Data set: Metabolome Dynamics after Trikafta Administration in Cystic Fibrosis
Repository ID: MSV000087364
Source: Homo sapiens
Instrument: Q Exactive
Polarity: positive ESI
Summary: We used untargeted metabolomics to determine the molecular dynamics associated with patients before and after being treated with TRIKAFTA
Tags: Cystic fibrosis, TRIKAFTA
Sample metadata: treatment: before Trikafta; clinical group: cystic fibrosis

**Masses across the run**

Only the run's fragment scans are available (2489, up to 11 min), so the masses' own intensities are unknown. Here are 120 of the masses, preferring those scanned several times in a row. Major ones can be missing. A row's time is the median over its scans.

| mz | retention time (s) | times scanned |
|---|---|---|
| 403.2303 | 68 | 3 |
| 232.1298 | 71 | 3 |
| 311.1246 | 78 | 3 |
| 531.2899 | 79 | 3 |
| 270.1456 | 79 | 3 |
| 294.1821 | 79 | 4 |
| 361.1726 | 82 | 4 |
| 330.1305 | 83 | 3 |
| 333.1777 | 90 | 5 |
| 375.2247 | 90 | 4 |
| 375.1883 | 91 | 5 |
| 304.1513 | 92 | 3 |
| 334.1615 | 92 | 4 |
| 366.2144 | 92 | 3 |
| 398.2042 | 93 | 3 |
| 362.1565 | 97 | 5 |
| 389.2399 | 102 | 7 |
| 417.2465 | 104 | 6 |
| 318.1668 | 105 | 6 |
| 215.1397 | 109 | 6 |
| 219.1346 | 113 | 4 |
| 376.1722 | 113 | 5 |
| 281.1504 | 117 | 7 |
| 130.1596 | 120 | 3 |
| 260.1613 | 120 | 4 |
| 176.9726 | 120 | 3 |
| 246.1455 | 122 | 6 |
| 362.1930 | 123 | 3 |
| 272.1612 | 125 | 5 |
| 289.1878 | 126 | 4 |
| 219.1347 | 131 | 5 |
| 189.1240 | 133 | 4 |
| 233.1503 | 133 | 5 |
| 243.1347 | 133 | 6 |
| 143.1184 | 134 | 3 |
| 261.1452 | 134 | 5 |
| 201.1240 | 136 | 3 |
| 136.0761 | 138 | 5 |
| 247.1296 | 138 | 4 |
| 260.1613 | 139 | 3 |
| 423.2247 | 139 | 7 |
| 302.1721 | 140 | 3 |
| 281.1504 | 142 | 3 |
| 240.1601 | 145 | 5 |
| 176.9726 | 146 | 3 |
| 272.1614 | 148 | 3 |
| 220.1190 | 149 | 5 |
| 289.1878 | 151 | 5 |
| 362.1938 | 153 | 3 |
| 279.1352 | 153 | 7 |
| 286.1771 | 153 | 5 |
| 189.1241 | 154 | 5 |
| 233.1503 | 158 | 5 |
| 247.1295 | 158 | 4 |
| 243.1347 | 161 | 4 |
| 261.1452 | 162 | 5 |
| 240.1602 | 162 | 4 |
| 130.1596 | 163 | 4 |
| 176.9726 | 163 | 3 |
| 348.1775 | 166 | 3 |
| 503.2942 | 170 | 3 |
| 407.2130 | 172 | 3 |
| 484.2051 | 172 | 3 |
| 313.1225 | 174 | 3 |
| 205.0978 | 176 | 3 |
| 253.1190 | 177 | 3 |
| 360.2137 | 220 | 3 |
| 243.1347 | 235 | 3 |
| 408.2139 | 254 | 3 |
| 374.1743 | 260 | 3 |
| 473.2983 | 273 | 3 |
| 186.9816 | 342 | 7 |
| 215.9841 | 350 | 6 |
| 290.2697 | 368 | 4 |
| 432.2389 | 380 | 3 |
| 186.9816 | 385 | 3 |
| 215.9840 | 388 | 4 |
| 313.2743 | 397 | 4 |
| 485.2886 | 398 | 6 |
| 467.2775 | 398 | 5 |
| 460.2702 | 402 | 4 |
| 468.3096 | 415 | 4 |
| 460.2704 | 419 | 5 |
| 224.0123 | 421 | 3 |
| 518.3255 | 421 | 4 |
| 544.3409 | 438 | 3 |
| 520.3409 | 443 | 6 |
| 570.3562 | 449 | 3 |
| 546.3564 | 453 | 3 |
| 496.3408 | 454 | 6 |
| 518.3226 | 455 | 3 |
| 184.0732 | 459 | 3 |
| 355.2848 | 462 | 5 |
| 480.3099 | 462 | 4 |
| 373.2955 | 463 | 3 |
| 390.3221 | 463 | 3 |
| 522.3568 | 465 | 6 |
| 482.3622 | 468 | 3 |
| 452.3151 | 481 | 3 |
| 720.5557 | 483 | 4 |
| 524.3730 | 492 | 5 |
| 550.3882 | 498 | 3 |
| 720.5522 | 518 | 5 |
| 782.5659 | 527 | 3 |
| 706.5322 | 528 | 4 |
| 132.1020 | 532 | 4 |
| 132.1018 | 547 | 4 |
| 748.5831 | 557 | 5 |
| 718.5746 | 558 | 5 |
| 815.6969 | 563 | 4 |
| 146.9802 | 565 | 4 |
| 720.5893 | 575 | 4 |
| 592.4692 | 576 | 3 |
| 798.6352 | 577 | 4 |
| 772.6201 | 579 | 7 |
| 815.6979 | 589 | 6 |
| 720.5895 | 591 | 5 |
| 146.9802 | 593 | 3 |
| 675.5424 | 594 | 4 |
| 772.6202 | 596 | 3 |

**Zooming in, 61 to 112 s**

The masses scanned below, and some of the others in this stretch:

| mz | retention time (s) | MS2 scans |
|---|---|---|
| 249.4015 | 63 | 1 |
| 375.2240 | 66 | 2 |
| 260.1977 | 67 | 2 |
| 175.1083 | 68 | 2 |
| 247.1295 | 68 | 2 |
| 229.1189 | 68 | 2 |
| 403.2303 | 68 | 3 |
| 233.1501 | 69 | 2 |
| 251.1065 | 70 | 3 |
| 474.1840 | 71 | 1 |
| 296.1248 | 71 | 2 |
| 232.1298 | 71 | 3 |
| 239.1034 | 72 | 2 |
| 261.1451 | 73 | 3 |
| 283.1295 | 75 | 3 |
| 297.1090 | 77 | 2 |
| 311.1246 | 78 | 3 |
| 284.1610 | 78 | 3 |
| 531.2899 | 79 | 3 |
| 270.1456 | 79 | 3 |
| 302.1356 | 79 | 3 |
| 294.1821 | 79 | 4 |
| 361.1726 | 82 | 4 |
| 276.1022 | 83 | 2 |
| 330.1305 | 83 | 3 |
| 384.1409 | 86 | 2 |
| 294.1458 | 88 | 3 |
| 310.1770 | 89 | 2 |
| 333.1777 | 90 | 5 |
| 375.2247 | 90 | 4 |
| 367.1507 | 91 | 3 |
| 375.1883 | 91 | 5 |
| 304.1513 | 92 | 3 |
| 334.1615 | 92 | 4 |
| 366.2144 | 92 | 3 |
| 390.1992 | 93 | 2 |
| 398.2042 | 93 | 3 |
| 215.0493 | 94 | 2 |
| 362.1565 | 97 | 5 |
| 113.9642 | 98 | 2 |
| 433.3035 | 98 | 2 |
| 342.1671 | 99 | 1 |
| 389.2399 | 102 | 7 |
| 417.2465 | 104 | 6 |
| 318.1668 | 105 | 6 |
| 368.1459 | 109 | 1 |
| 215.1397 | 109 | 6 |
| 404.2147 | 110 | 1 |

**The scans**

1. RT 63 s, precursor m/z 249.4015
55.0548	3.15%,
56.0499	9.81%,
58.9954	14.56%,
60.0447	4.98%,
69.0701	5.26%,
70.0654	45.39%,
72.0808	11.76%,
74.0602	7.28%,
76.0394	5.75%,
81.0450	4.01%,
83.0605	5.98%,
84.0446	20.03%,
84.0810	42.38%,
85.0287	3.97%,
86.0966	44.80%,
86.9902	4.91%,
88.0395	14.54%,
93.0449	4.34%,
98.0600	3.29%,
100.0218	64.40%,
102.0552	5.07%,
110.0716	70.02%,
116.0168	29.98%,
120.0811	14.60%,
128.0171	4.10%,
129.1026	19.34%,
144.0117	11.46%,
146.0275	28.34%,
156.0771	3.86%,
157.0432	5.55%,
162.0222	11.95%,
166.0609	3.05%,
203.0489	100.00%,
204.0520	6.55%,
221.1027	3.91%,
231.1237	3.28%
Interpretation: No formula scored well. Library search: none.

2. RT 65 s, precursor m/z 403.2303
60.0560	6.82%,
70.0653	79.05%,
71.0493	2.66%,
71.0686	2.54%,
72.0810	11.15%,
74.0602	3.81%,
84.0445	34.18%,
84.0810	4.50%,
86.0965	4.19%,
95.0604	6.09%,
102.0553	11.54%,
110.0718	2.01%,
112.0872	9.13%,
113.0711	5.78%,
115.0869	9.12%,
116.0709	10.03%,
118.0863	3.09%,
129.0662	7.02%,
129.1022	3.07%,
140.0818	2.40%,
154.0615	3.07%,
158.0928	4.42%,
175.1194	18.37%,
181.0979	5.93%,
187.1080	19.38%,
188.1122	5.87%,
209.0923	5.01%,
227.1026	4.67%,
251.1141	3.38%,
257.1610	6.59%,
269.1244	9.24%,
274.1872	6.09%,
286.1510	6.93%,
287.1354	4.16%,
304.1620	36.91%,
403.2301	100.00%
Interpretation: Assigned product ions: 304.1620 C11H22N5O5+, 84.0445 C4H6NO+, 70.0653 C4H8N+. [M+H]+ of C16H30N6O6; a weak lead is Glu-Arg-Val, CC(C)C(NC(=O)C(CCCN=C(N)N)NC(=O)C(N)CCC(=O)O)C(=O)O or something close to it.

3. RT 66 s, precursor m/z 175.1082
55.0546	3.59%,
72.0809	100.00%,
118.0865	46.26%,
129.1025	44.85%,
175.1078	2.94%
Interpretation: Mass differences fit CH2O2 to 129.1025. Assigned ions: 129.1025 C6H13N2O+, 118.0865 C5H12NO2+, 72.0809 C4H10N+. Likely Gly-Val, CC(C)C(NC(=O)CN)C(=O)O or a close isomer (C7H14N2O3, [M+H]+). Likely class: Carboxylic acids and derivatives.

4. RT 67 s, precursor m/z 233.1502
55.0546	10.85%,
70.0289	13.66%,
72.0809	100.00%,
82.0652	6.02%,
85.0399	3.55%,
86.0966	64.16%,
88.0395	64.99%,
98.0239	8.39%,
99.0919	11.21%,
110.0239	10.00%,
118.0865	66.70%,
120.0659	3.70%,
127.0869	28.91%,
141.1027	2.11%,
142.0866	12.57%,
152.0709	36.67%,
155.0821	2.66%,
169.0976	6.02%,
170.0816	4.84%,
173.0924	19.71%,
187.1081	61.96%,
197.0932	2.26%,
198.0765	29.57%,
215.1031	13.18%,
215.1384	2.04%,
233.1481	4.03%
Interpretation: Mass differences fit C2H6O to 187.1081, C3H9NO2 to 142.0866. Assigned ions: 118.0865 C5H12NO2+, 88.0395 C3H6NO2+, 72.0809 C4H10N+. Ion C10H21N2O4+, likely [M+H]+ of C10H20N2O4; structure open. Likely class: Carboxylic acids and derivatives.

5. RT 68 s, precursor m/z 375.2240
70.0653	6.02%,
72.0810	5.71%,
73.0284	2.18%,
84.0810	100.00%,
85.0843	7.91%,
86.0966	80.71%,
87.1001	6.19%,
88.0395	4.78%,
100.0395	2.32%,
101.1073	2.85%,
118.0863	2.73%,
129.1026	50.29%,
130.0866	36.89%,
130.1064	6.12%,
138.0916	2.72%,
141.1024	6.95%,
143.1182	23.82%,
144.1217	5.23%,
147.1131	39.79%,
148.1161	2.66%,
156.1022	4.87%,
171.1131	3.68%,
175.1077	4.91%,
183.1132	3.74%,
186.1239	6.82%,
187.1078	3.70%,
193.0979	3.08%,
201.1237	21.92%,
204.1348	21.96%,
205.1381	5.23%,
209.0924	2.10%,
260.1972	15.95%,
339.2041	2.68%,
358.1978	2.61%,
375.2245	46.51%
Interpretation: Assigned ions: 86.0966 C5H12N+, 84.0810 C5H10N+. Ion C16H31N4O6+, likely [M+H]+ of C16H30N4O6; structure open.
Chance of each structure for C16H30N4O6 [M+H]+: 0.10 aspartylleucyllysine, CC(C)CC(NC(=O)C(N)CC(=O)O)C(=O)NC(CCCCN)C(=O)O | 0.09 aspartylisoleucyllysine, CCC(C)C(NC(=O)C(N)CC(=O)O)C(=O)NC(CCCCN)C(=O)O | 0.81 other

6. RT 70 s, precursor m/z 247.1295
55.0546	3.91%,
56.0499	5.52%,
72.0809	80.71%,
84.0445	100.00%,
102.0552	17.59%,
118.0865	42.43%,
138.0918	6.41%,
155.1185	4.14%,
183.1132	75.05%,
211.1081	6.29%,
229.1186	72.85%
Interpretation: Mass differences fit H2O to 229.1186, CH2O2 + H2O to 183.1132, C5H7NO3 to 118.0865. Fragment formulas: 84.0445 C4H6NO+, 72.0809 C4H10N+. [M+H]+ of C10H18N2O5; a weak lead is H-glu-val-oh, CC(C)C(NC(=O)C(N)CCC(=O)O)C(=O)O or something close to it. Likely class: Carboxylic acids and derivatives.

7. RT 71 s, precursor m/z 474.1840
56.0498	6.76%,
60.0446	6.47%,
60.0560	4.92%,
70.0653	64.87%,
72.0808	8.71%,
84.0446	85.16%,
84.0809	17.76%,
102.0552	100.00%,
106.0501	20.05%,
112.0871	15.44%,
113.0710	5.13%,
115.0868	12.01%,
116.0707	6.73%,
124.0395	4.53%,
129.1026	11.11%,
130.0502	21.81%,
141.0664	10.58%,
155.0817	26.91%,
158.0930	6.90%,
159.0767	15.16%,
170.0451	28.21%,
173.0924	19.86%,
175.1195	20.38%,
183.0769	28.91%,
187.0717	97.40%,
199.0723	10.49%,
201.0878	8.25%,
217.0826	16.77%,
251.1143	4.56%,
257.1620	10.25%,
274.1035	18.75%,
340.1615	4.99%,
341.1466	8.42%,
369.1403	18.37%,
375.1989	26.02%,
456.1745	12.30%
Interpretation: Mass differences fit H2O to 456.1745. Fragments: 187.0717 C7H11N2O4+, 183.0769 C8H11N2O3+, 170.0451 C7H8NO4+, 102.0552 C4H8NO2+, 84.0446 C4H6NO+, 70.0653 C4H8N+. Composition C18H28N5O10+; not identified further. Likely class: Polypeptides.

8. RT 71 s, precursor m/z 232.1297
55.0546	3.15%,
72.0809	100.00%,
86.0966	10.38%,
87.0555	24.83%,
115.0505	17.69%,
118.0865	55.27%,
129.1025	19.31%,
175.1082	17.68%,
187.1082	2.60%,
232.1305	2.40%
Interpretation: Fragments: 118.0865 C5H12NO2+, 72.0809 C4H10N+. [M+H]+ of C9H17N3O4; a weak lead is Gly-Gly-Val, CC(C)C(NC(=O)CNC(=O)CN)C(=O)O or something close to it. Likely class: Carboxylic acids and derivatives.

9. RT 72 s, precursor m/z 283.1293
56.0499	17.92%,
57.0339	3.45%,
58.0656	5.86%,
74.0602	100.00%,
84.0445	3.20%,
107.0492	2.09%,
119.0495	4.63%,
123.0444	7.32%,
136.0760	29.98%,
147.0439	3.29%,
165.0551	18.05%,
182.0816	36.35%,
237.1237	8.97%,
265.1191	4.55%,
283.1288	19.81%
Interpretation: Fragments: 182.0816 C9H12NO3+, 136.0760 C8H10NO+, 74.0602 C3H8NO+. Likely Thr-Tyr, CC(O)C(N)C(=O)NC(Cc1ccc(O)cc1)C(=O)O or a close isomer (C13H18N2O5, [M+H]+). Likely class: Carboxylic acids and derivatives.

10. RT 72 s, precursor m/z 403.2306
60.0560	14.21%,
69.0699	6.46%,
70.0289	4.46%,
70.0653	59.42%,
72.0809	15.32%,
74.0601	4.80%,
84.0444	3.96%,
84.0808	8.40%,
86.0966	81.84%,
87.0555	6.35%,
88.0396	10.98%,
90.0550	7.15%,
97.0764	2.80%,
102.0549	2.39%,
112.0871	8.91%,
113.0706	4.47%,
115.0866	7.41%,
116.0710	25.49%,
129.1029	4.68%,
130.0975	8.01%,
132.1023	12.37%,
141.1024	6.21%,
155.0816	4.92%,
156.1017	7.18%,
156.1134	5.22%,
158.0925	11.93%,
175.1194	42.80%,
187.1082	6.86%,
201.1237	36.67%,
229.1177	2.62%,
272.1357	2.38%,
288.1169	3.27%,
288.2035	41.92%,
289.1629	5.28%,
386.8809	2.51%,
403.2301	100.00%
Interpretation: Peaks explained: 288.2035 C12H26N5O3+, 175.1194 C6H15N4O2+, 86.0966 C5H12N+, 70.0653 C4H8N+. Ion C16H31N6O6+, likely [M+H]+ of C16H30N6O6; structure open.
Chance of each structure for C16H30N6O6 [M+H]+: 0.27 aspartylleucylarginine, CC(C)CC(NC(=O)C(N)CC(=O)O)C(=O)NC(CCCN=C(N)N)C(=O)O | 0.73 other

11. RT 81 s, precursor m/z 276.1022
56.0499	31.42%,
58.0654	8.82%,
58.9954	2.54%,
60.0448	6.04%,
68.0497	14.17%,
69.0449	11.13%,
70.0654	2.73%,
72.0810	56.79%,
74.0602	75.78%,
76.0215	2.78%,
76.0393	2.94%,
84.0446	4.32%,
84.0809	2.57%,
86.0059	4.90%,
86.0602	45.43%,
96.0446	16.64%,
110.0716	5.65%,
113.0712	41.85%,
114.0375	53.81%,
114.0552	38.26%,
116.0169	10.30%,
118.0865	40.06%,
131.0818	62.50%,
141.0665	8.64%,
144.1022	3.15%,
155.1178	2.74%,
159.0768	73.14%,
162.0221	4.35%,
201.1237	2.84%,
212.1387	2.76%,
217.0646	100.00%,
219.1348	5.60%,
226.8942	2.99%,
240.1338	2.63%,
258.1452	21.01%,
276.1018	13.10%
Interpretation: Fragments: 217.0646 C8H13N2O3S+, 74.0602 C3H8NO+. Ion C10H18N3O4S+, likely [M+H]+ of C10H17N3O4S; structure open.

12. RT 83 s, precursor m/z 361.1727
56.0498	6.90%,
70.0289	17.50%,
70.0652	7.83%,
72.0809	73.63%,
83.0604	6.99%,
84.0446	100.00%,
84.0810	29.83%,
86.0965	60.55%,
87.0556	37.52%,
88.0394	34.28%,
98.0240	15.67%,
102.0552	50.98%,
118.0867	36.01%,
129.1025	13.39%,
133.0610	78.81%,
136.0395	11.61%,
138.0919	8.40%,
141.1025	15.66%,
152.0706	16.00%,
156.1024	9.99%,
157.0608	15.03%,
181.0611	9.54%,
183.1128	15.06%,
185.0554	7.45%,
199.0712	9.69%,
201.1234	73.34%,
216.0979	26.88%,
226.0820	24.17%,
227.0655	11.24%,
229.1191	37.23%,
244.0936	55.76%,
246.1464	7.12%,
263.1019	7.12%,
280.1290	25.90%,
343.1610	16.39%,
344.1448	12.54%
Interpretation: Mass differences fit NH3 to 344.1448, H2O to 343.1610. Assigned ions: 133.0610 C4H9N2O3+, 84.0446 C4H6NO+, 72.0809 C4H10N+. [M+H]+ of C14H24N4O7; a weak lead is Glu-Val-Asn, CC(C)C(NC(=O)C(N)CCC(=O)O)C(=O)NC(CC(N)=O)C(=O)O or something close to it.

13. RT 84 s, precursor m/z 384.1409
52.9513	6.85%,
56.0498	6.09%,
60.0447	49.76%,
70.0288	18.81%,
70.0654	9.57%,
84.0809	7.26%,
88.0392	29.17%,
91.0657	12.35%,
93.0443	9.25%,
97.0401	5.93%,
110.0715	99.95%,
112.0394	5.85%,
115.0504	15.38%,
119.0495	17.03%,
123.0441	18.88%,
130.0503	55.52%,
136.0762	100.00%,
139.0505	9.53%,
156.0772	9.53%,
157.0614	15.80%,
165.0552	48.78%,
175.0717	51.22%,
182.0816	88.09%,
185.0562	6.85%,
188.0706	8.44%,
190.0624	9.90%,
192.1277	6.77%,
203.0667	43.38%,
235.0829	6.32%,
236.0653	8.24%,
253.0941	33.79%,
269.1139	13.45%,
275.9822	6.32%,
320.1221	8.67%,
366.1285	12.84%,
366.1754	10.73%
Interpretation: Fragment formulas: 182.0816 C9H12NO3+, 136.0762 C8H10NO+, 130.0503 C5H8NO3+, 110.0715 C5H8N3+. [M+H]+ of C16H21N3O8; a weak lead is Asp-Ser-Tyr, NC(CC(=O)O)C(=O)NC(CO)C(=O)NC(Cc1ccc(O)cc1)C(=O)O or something close to it. Likely class: Polypeptides.

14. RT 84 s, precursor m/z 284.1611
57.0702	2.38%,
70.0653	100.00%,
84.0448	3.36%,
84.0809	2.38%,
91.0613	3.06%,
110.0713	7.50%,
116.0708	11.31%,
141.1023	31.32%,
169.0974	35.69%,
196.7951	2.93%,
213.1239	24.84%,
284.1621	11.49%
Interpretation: Assigned ions: 169.0974 C8H13N2O2+, 70.0653 C4H8N+. Likely Ala-Pro-Pro, CC(N)C(=O)N1CCCC1C(=O)N1CCCC1C(=O)O or a close isomer (C13H21N3O4, [M+H]+).

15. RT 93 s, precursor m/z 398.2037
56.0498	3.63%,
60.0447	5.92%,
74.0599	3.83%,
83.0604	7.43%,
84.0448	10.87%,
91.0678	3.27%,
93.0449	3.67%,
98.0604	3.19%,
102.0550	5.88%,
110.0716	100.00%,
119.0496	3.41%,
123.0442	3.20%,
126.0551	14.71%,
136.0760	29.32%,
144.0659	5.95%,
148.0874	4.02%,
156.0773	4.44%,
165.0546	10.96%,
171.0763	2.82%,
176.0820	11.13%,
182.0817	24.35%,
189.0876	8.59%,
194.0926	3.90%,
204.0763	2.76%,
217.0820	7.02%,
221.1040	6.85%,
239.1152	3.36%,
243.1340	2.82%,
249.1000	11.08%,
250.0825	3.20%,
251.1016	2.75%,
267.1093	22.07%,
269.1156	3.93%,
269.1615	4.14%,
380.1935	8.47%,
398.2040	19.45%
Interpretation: Assigned ions: 182.0817 C9H12NO3+, 136.0760 C8H10NO+, 110.0716 C5H8N3+. Ion C17H28N5O6+, likely [M+H]+ of C17H27N5O6; structure open. Likely class: Polypeptides.
Chance of each structure for C17H27N5O6 [M+H]+: 0.08 CCC(C)C(NC(=O)C(CCC(=O)O)NC(=O)C(N)Cc1cnc[nH]1)C(=O)O | 0.06 CC(C)CC(NC(=O)C(CCC(=O)O)NC(=O)C(N)Cc1cnc[nH]1)C(=O)O | 0.86 other

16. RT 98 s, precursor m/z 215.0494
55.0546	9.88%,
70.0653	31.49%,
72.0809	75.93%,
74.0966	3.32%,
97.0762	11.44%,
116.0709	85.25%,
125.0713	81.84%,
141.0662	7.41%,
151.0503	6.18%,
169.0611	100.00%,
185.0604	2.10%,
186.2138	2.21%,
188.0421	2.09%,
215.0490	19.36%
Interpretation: Tentative composition C8H11N2O3S+. A better scan would help confirm this.

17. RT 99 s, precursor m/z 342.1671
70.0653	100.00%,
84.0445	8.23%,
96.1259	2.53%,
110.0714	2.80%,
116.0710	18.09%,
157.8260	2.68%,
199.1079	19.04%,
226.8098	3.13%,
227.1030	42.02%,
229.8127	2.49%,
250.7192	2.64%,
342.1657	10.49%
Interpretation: Assigned product ions: 227.1030 C10H15N2O4+, 199.1079 C9H15N2O3+, 116.0710 C5H10NO2+, 70.0653 C4H8N+. Likely Pro-Glu-Pro, O=C(O)CCC(NC(=O)C1CCCN1)C(=O)N1CCCC1C(=O)O or a close isomer (C15H23N3O6, [M+H]+). Likely class: Polypeptides.

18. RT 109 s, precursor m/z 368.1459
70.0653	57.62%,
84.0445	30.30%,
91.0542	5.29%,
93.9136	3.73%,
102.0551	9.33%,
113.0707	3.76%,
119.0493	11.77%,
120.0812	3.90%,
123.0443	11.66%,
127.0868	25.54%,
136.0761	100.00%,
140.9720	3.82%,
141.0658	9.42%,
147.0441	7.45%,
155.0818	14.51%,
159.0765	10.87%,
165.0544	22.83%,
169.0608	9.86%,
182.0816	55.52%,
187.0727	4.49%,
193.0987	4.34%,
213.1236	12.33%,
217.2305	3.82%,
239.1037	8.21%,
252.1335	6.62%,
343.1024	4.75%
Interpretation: Likely Glu-Gly-Tyr, NC(CCC(=O)O)C(=O)NCC(=O)NC(Cc1ccc(O)cc1)C(=O)O or a close isomer (C16H21N3O7, [M+H]+). Likely class: Polypeptides.

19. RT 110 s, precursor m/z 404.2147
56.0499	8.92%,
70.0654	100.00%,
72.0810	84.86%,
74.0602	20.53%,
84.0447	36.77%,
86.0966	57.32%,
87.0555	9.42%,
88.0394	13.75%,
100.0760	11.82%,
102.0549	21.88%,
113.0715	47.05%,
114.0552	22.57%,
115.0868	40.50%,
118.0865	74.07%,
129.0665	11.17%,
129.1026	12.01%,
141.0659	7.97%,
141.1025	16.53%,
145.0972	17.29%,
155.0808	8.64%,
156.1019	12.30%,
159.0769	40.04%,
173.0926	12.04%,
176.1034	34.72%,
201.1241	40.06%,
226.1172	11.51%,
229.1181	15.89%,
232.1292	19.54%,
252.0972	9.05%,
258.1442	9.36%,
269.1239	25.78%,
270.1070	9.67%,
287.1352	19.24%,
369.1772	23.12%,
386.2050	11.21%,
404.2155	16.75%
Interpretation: Mass differences fit H2O to 386.2050, H2O + NH3 to 369.1772. Fragment formulas: 118.0865 C5H12NO2+, 86.0966 C5H12N+, 72.0810 C4H10N+, 70.0654 C4H8N+. [M+H]+ of C16H29N5O7; a weak lead is CC(C)C(NC(=O)C(N)CCC(=O)O)C(=O)NC(CCCNC(N)=O)C(=O)O or something close to it.
Chance of each structure for C16H29N5O7 [M+H]+: 0.19 CC(C)C(NC(=O)C(N)CCC(=O)O)C(=O)NC(CCCNC(N)=O)C(=O)O | 0.81 other

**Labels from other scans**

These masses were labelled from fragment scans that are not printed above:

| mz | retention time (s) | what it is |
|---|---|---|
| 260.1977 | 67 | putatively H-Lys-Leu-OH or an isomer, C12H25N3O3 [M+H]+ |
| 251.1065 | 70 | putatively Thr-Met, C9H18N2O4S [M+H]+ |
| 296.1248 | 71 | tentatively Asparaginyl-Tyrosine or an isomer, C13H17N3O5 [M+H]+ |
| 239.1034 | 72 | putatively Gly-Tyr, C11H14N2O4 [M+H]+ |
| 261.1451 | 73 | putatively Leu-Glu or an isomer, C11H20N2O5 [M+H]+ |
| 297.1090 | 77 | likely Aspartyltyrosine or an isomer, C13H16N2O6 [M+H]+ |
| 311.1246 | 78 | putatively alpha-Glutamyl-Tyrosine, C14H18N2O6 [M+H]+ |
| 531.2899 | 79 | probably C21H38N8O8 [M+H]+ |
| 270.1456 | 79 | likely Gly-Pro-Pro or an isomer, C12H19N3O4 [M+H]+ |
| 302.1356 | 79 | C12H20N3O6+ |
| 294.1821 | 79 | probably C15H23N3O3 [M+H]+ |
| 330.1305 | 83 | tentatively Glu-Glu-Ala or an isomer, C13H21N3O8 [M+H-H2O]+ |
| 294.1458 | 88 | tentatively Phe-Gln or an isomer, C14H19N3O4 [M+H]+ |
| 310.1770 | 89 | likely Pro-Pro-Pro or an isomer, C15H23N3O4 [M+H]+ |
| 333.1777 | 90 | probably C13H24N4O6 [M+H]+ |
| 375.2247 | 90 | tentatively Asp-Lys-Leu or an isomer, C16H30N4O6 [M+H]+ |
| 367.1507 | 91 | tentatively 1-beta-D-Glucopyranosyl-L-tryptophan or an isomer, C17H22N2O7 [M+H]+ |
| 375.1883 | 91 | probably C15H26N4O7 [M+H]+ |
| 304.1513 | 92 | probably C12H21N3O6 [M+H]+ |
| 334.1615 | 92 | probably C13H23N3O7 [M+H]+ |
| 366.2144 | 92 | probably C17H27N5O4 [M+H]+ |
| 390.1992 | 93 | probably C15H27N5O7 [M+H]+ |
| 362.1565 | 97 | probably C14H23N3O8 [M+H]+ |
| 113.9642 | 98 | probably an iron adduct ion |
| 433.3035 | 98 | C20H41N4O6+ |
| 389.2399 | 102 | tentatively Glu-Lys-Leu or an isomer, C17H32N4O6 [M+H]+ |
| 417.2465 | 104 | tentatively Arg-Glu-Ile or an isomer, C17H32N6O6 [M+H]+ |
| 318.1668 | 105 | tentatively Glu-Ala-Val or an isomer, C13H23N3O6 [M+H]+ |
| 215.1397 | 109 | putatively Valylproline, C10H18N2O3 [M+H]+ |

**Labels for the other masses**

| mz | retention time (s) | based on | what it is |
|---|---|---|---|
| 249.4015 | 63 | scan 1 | unknown |
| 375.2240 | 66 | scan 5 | probably C16H30N4O6 [M+H]+ |
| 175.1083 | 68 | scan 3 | likely Gly-Val or an isomer, C7H14N2O3 [M+H]+ |
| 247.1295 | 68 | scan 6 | tentatively H-glu-val-oh or an isomer, C10H18N2O5 [M+H]+ |
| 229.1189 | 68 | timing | probably [M+H-H2O]+ of the molecule that gives 247.1295 (tentatively H-glu-val-oh or an isomer) |
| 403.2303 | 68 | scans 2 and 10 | tentatively Glu-Arg-Val or an isomer, C16H30N6O6 [M+H]+ |
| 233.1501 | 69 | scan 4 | probably C10H20N2O4 [M+H]+ |
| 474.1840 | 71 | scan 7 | C18H28N5O10+ |
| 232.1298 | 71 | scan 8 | tentatively Gly-Gly-Val or an isomer, C9H17N3O4 [M+H]+ |
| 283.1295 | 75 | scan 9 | likely Thr-Tyr or an isomer, C13H18N2O5 [M+H]+ |
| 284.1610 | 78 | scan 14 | likely Ala-Pro-Pro or an isomer, C13H21N3O4 [M+H]+ |
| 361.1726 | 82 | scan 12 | tentatively Glu-Val-Asn or an isomer, C14H24N4O7 [M+H]+ |
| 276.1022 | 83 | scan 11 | probably C10H17N3O4S [M+H]+ |
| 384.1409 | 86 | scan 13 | tentatively Asp-Ser-Tyr or an isomer, C16H21N3O8 [M+H]+ |
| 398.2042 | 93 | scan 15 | probably C17H27N5O6 [M+H]+ |
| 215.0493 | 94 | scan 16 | tentatively C8H11N2O3S+ |
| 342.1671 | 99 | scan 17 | likely Pro-Glu-Pro or an isomer, C15H23N3O6 [M+H]+ |
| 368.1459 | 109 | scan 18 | likely Glu-Gly-Tyr or an isomer, C16H21N3O7 [M+H]+ |
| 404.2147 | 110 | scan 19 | tentatively CC(C)C(NC(=O)C(N)CCC(=O)O)C(=O)NC(CCCNC(N)=O)C(=O)O or an isomer, C16H29N5O7 [M+H]+ |

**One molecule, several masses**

- At 68 s, 2 masses probably come from one molecule, tentatively H-glu-val-oh or an isomer (C10H18N2O5): 247.1295 [M+H]+ and 229.1189 [M+H-H2O]+.